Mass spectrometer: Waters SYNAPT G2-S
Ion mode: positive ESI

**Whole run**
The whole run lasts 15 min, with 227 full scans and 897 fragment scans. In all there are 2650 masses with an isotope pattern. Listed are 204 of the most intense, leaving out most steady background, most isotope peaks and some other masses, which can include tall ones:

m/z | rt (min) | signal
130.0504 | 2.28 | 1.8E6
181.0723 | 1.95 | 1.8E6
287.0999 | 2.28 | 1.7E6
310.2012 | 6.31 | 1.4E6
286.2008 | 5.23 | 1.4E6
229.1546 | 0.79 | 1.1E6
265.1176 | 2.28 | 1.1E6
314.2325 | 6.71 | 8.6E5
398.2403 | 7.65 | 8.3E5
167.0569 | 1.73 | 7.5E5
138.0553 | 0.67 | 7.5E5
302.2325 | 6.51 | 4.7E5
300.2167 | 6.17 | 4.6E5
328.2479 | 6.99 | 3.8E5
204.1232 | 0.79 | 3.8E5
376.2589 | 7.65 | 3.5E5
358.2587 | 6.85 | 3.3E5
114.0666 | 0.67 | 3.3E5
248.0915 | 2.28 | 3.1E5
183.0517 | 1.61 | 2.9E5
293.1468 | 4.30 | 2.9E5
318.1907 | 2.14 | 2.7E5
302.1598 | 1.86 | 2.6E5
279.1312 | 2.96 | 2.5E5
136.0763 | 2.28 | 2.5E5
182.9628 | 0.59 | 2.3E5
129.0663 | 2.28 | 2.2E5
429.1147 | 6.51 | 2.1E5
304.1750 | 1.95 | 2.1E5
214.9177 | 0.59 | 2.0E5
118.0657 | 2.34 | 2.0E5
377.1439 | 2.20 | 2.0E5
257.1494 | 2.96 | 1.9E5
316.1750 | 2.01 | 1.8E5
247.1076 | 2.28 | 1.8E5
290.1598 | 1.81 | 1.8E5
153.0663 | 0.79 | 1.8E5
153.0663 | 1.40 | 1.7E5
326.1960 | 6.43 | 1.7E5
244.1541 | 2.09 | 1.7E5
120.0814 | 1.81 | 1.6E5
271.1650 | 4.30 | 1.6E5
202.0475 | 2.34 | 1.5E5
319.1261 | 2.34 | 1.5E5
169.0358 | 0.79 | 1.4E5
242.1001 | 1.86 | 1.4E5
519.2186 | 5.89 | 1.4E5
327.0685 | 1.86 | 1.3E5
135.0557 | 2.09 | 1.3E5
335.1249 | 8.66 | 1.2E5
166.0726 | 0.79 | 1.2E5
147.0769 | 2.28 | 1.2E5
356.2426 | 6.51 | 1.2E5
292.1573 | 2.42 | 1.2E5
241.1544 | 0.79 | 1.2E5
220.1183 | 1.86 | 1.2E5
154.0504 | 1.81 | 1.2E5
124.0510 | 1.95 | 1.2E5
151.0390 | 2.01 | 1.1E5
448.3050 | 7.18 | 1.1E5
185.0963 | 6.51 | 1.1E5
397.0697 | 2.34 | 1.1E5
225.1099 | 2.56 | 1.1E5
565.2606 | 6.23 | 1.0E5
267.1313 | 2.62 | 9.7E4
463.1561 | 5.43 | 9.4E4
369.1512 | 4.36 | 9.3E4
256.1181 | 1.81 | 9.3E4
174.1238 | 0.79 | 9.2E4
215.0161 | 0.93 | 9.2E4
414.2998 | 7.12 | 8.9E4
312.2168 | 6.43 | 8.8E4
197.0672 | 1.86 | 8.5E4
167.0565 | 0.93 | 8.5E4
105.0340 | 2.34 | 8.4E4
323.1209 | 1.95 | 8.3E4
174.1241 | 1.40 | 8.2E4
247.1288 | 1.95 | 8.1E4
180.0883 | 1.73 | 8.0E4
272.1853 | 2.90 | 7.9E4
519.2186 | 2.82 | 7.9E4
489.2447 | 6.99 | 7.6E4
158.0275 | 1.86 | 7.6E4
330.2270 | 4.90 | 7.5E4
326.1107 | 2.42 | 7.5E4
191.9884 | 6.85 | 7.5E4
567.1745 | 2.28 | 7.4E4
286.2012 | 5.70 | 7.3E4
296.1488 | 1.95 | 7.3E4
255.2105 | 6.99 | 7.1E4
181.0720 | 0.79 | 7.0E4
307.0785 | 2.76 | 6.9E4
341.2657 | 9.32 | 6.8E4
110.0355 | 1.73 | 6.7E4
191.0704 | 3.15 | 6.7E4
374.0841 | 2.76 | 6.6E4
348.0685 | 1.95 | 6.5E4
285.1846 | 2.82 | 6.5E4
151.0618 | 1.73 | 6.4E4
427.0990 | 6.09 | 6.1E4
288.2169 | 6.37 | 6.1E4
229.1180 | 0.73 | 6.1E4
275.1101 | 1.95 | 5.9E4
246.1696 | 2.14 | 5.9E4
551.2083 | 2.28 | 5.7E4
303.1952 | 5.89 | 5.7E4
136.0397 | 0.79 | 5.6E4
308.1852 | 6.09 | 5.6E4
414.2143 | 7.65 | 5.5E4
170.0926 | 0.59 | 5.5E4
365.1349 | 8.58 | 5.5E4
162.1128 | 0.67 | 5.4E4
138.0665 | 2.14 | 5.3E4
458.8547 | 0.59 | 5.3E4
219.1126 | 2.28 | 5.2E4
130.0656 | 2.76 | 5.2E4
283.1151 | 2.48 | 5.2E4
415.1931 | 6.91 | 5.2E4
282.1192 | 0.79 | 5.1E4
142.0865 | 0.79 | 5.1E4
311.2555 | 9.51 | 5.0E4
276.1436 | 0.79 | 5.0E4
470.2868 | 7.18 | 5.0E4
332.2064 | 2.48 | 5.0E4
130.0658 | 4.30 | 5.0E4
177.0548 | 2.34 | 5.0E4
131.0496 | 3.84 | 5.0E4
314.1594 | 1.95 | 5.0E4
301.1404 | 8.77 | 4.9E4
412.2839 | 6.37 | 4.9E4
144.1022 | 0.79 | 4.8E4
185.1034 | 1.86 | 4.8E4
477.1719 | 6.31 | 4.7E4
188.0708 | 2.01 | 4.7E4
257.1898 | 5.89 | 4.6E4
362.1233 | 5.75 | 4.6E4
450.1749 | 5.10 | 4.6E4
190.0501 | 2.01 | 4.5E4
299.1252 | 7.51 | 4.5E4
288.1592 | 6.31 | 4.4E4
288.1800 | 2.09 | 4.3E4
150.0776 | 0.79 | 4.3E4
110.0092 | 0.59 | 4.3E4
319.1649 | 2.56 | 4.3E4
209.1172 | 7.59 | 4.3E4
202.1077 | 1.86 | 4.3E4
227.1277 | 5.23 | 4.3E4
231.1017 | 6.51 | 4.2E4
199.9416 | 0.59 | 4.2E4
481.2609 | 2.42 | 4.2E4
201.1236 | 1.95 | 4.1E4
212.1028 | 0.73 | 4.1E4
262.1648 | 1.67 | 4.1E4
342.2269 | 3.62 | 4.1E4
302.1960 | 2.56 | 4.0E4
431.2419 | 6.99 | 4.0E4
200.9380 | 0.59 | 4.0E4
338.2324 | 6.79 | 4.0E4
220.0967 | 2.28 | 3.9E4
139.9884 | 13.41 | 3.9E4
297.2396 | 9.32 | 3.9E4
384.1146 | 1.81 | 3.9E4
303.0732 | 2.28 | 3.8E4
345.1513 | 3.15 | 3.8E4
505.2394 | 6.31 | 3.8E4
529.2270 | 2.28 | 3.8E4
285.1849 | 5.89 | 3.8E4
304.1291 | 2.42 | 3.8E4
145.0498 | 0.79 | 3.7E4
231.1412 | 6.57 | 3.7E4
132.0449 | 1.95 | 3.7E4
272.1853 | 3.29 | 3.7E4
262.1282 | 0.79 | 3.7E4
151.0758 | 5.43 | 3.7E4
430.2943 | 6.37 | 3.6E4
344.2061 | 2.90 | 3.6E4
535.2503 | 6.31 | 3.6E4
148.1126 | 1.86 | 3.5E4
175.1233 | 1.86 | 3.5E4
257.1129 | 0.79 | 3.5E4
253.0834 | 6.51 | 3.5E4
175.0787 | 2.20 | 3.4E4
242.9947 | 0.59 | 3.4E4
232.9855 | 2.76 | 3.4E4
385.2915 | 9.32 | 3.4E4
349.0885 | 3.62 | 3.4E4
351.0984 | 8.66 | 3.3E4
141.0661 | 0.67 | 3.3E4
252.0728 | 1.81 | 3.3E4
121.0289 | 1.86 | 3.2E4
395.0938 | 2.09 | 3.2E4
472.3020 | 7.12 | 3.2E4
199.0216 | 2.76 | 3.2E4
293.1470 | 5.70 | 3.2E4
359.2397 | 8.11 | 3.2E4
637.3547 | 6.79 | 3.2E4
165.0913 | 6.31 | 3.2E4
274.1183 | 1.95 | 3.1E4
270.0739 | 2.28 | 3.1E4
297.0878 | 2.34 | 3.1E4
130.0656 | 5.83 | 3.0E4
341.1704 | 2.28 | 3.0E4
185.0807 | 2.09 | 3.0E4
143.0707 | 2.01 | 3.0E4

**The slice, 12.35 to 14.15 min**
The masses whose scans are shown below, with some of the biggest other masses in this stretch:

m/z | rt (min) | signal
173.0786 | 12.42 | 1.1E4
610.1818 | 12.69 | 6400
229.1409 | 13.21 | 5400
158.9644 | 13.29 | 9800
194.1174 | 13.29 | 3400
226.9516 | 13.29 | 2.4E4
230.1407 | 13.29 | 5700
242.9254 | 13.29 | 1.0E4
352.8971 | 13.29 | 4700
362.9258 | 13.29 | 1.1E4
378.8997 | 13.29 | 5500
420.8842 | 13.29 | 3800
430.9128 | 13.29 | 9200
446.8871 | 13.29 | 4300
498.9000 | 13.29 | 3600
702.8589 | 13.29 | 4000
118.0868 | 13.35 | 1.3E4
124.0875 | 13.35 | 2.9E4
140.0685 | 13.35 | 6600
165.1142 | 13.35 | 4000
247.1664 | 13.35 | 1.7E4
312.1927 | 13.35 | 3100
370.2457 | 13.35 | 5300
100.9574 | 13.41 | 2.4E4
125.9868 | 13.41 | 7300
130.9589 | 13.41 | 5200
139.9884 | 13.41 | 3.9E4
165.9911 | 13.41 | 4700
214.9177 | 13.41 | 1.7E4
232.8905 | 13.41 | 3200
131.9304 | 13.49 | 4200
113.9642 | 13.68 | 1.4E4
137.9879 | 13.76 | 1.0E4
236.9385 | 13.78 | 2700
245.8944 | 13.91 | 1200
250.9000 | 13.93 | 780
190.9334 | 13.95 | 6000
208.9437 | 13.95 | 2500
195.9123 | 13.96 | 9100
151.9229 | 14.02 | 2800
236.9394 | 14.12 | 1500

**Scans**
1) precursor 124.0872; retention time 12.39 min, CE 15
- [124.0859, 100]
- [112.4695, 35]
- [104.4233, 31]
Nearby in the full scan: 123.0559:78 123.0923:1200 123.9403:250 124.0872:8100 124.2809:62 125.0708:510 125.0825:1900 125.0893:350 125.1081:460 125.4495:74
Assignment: Ion formula probably C6H10N3+. This scan alone may not settle the call.

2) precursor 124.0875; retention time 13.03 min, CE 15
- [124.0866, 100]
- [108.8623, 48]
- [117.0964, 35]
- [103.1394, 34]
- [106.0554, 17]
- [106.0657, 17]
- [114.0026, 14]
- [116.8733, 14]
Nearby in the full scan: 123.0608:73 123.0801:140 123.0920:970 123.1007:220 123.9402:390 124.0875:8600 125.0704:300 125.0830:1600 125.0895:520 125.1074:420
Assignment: Ion formula probably C6H10N3+. This scan alone may not settle the call. Some main peaks are unassigned, so the spectrum may be mixed.

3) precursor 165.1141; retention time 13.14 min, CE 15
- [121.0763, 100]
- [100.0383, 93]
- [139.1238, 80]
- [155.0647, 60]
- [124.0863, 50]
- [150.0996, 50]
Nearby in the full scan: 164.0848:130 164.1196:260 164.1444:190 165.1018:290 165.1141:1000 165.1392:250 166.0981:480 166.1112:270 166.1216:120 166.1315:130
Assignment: Ion formula probably C8H13N4+. This scan alone may not settle the call. Some main peaks are unassigned, so the spectrum may be mixed. The spectrum may be mixed.

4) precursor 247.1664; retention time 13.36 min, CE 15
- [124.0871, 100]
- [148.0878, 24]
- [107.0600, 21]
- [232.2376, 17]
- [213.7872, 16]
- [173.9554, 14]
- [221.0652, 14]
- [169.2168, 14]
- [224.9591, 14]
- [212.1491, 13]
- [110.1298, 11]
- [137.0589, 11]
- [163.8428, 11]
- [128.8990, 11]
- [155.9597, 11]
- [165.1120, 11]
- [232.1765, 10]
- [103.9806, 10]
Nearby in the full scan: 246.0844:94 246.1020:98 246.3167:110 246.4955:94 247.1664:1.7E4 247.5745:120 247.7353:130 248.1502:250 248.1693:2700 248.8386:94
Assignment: Composition C12H19N6+; not identified further. This scan alone may not settle the call. Some main peaks are unassigned, so the spectrum may be mixed.

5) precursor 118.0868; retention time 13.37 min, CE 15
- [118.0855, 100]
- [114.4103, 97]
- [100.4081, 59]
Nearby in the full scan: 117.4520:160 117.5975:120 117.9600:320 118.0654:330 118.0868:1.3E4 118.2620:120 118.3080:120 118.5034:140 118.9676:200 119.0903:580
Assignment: Ion formula probably C5H12NO2+. This scan alone may not settle the call. Some main peaks are unassigned, so the spectrum may be mixed.

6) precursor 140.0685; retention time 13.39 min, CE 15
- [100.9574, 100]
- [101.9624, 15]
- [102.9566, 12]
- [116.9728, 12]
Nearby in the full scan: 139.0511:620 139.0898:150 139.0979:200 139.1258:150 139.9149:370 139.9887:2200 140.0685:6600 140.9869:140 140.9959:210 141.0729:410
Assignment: Reads as inorganic or metal-containing ion. Confidence 0.80. The spectrum may be mixed.

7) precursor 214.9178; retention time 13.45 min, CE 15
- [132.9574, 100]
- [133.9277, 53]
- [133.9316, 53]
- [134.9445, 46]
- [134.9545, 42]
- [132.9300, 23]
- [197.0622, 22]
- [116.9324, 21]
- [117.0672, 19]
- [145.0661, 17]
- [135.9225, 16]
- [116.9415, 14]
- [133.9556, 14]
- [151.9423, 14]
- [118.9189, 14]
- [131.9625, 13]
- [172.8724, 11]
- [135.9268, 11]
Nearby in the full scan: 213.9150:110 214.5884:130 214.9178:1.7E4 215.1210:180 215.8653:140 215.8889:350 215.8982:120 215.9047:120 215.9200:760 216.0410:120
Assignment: Reads as inorganic or metal-containing ion. This scan alone may not settle the call. Confidence 0.78.

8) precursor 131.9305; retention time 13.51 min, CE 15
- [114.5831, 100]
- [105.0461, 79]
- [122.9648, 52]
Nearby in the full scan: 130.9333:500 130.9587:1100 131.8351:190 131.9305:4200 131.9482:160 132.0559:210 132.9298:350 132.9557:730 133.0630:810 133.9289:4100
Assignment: Reads as inorganic or metal-containing ion. This scan alone may not settle the call. Confidence 0.78.

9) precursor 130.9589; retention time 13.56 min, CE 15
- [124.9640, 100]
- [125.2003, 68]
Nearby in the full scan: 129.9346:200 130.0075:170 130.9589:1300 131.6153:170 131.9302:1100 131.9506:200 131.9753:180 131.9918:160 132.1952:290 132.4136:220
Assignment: Reads as inorganic or metal-containing ion. This scan alone may not settle the call. Confidence 0.76. The spectrum may be mixed.

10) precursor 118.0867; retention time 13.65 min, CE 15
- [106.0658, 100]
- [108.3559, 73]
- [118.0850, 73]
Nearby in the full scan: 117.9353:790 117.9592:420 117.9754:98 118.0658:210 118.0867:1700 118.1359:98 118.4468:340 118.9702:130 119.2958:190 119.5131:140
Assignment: Ion formula probably C5H12NO2+. This scan alone may not settle the call. Some main peaks are unassigned, so the spectrum may be mixed. The spectrum may be mixed.

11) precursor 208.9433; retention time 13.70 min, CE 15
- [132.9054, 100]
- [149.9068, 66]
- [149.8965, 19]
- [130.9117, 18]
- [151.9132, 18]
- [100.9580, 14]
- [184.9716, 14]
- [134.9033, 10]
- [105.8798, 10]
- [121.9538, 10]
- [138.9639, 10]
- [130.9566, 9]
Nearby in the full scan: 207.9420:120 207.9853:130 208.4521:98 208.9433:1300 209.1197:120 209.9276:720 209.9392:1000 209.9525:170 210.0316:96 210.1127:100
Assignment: Reads as inorganic or metal-containing ion. This scan alone may not settle the call. Confidence 0.78. The spectrum may be mixed.

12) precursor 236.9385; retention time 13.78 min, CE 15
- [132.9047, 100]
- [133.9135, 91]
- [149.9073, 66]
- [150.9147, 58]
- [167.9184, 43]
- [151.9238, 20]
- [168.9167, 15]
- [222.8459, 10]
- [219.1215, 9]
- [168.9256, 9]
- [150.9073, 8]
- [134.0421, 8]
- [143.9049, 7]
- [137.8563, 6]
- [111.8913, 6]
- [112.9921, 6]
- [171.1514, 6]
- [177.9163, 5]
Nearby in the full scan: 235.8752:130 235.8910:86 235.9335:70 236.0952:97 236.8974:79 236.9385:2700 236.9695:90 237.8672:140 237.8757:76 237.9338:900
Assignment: Reads as inorganic or metal-containing ion. Confidence 0.80.

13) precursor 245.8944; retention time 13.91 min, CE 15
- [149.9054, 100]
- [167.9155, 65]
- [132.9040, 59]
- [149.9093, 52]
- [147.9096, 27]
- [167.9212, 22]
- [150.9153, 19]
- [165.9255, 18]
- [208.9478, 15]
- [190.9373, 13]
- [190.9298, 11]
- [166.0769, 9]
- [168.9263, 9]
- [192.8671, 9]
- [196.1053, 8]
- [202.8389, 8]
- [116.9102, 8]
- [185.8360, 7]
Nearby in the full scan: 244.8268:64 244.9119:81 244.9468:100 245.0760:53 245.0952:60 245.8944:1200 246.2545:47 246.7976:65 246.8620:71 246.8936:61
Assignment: Reads as inorganic or metal-containing ion. Confidence 0.80.

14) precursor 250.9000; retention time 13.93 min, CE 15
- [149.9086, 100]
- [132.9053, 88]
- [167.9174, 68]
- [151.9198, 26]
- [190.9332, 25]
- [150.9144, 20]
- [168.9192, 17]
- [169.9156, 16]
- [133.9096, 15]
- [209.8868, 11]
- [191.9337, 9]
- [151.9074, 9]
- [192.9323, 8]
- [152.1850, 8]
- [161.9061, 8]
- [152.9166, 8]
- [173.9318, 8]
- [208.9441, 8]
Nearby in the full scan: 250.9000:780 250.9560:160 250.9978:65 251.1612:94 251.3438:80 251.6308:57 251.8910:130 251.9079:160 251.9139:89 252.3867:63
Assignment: Reads as inorganic or metal-containing ion. Confidence 0.80. The spectrum may be mixed.

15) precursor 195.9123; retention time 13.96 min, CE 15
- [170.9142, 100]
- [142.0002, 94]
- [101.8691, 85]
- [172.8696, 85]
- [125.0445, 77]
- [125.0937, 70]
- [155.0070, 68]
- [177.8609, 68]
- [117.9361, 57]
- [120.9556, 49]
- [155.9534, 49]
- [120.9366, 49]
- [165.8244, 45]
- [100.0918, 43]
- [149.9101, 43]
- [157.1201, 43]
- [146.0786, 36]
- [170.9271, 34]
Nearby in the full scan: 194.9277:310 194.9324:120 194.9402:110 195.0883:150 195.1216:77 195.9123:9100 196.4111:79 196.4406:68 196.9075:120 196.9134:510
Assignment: Reads as inorganic or metal-containing ion. This scan alone may not settle the call. Confidence 0.78.

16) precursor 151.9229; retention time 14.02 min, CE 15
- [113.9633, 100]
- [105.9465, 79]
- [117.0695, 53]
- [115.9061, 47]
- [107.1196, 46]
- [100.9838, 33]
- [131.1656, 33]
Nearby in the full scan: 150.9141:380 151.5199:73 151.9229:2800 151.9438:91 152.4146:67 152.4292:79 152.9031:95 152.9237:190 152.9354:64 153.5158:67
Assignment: Reads as inorganic or metal-containing ion. This scan alone may not settle the call. Confidence 0.78.

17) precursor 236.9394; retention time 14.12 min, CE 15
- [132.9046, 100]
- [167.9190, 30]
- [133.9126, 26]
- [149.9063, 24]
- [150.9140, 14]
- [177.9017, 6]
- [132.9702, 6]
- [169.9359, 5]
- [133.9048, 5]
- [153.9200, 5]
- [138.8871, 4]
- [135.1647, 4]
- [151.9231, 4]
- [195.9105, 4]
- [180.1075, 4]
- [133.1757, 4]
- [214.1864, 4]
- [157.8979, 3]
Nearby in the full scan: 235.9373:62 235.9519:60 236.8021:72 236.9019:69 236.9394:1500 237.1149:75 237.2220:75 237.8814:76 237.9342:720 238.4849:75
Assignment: Reads as inorganic or metal-containing ion. Confidence 0.80.

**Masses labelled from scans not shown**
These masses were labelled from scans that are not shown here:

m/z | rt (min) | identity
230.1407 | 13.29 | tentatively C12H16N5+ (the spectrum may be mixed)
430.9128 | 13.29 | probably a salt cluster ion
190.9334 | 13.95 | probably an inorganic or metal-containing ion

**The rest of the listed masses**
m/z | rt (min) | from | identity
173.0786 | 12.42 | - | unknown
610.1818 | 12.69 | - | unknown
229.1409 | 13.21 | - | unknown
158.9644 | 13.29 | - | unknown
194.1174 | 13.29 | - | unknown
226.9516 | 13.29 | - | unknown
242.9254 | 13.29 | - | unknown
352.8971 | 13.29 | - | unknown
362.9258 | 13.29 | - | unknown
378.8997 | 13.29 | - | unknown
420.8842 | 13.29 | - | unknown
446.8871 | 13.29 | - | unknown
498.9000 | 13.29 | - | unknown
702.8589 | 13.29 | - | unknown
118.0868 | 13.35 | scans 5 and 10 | tentatively C5H12NO2+ (the spectrum may be mixed)
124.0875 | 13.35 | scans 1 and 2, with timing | C6H10N3+, probably an in-source fragment of the molecule that gives 247.1664 (C12H19N6+)
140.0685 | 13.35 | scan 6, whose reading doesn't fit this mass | unknown
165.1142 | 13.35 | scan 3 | tentatively C8H13N4+ (the spectrum may be mixed)
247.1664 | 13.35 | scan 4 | probably C12H19N6+ (the spectrum may be mixed)
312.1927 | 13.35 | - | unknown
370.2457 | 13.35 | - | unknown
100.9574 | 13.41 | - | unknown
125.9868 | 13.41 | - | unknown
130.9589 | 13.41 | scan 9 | probably an inorganic or metal-containing ion
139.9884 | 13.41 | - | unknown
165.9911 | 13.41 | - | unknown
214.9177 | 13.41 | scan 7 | probably an inorganic or metal-containing ion
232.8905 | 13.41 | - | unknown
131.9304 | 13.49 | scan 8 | probably an inorganic or metal-containing ion
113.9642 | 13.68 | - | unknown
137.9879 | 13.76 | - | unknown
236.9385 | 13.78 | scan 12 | probably an inorganic or metal-containing ion
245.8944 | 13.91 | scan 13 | probably an inorganic or metal-containing ion
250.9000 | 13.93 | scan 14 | probably an inorganic or metal-containing ion
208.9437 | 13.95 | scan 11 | probably an inorganic or metal-containing ion
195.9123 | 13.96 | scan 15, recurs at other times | probably an inorganic or metal-containing ion (perhaps background, or a peak's tail)
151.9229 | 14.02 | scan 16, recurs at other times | probably an inorganic or metal-containing ion (perhaps background, or a peak's tail)
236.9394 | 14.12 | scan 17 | probably an inorganic or metal-containing ion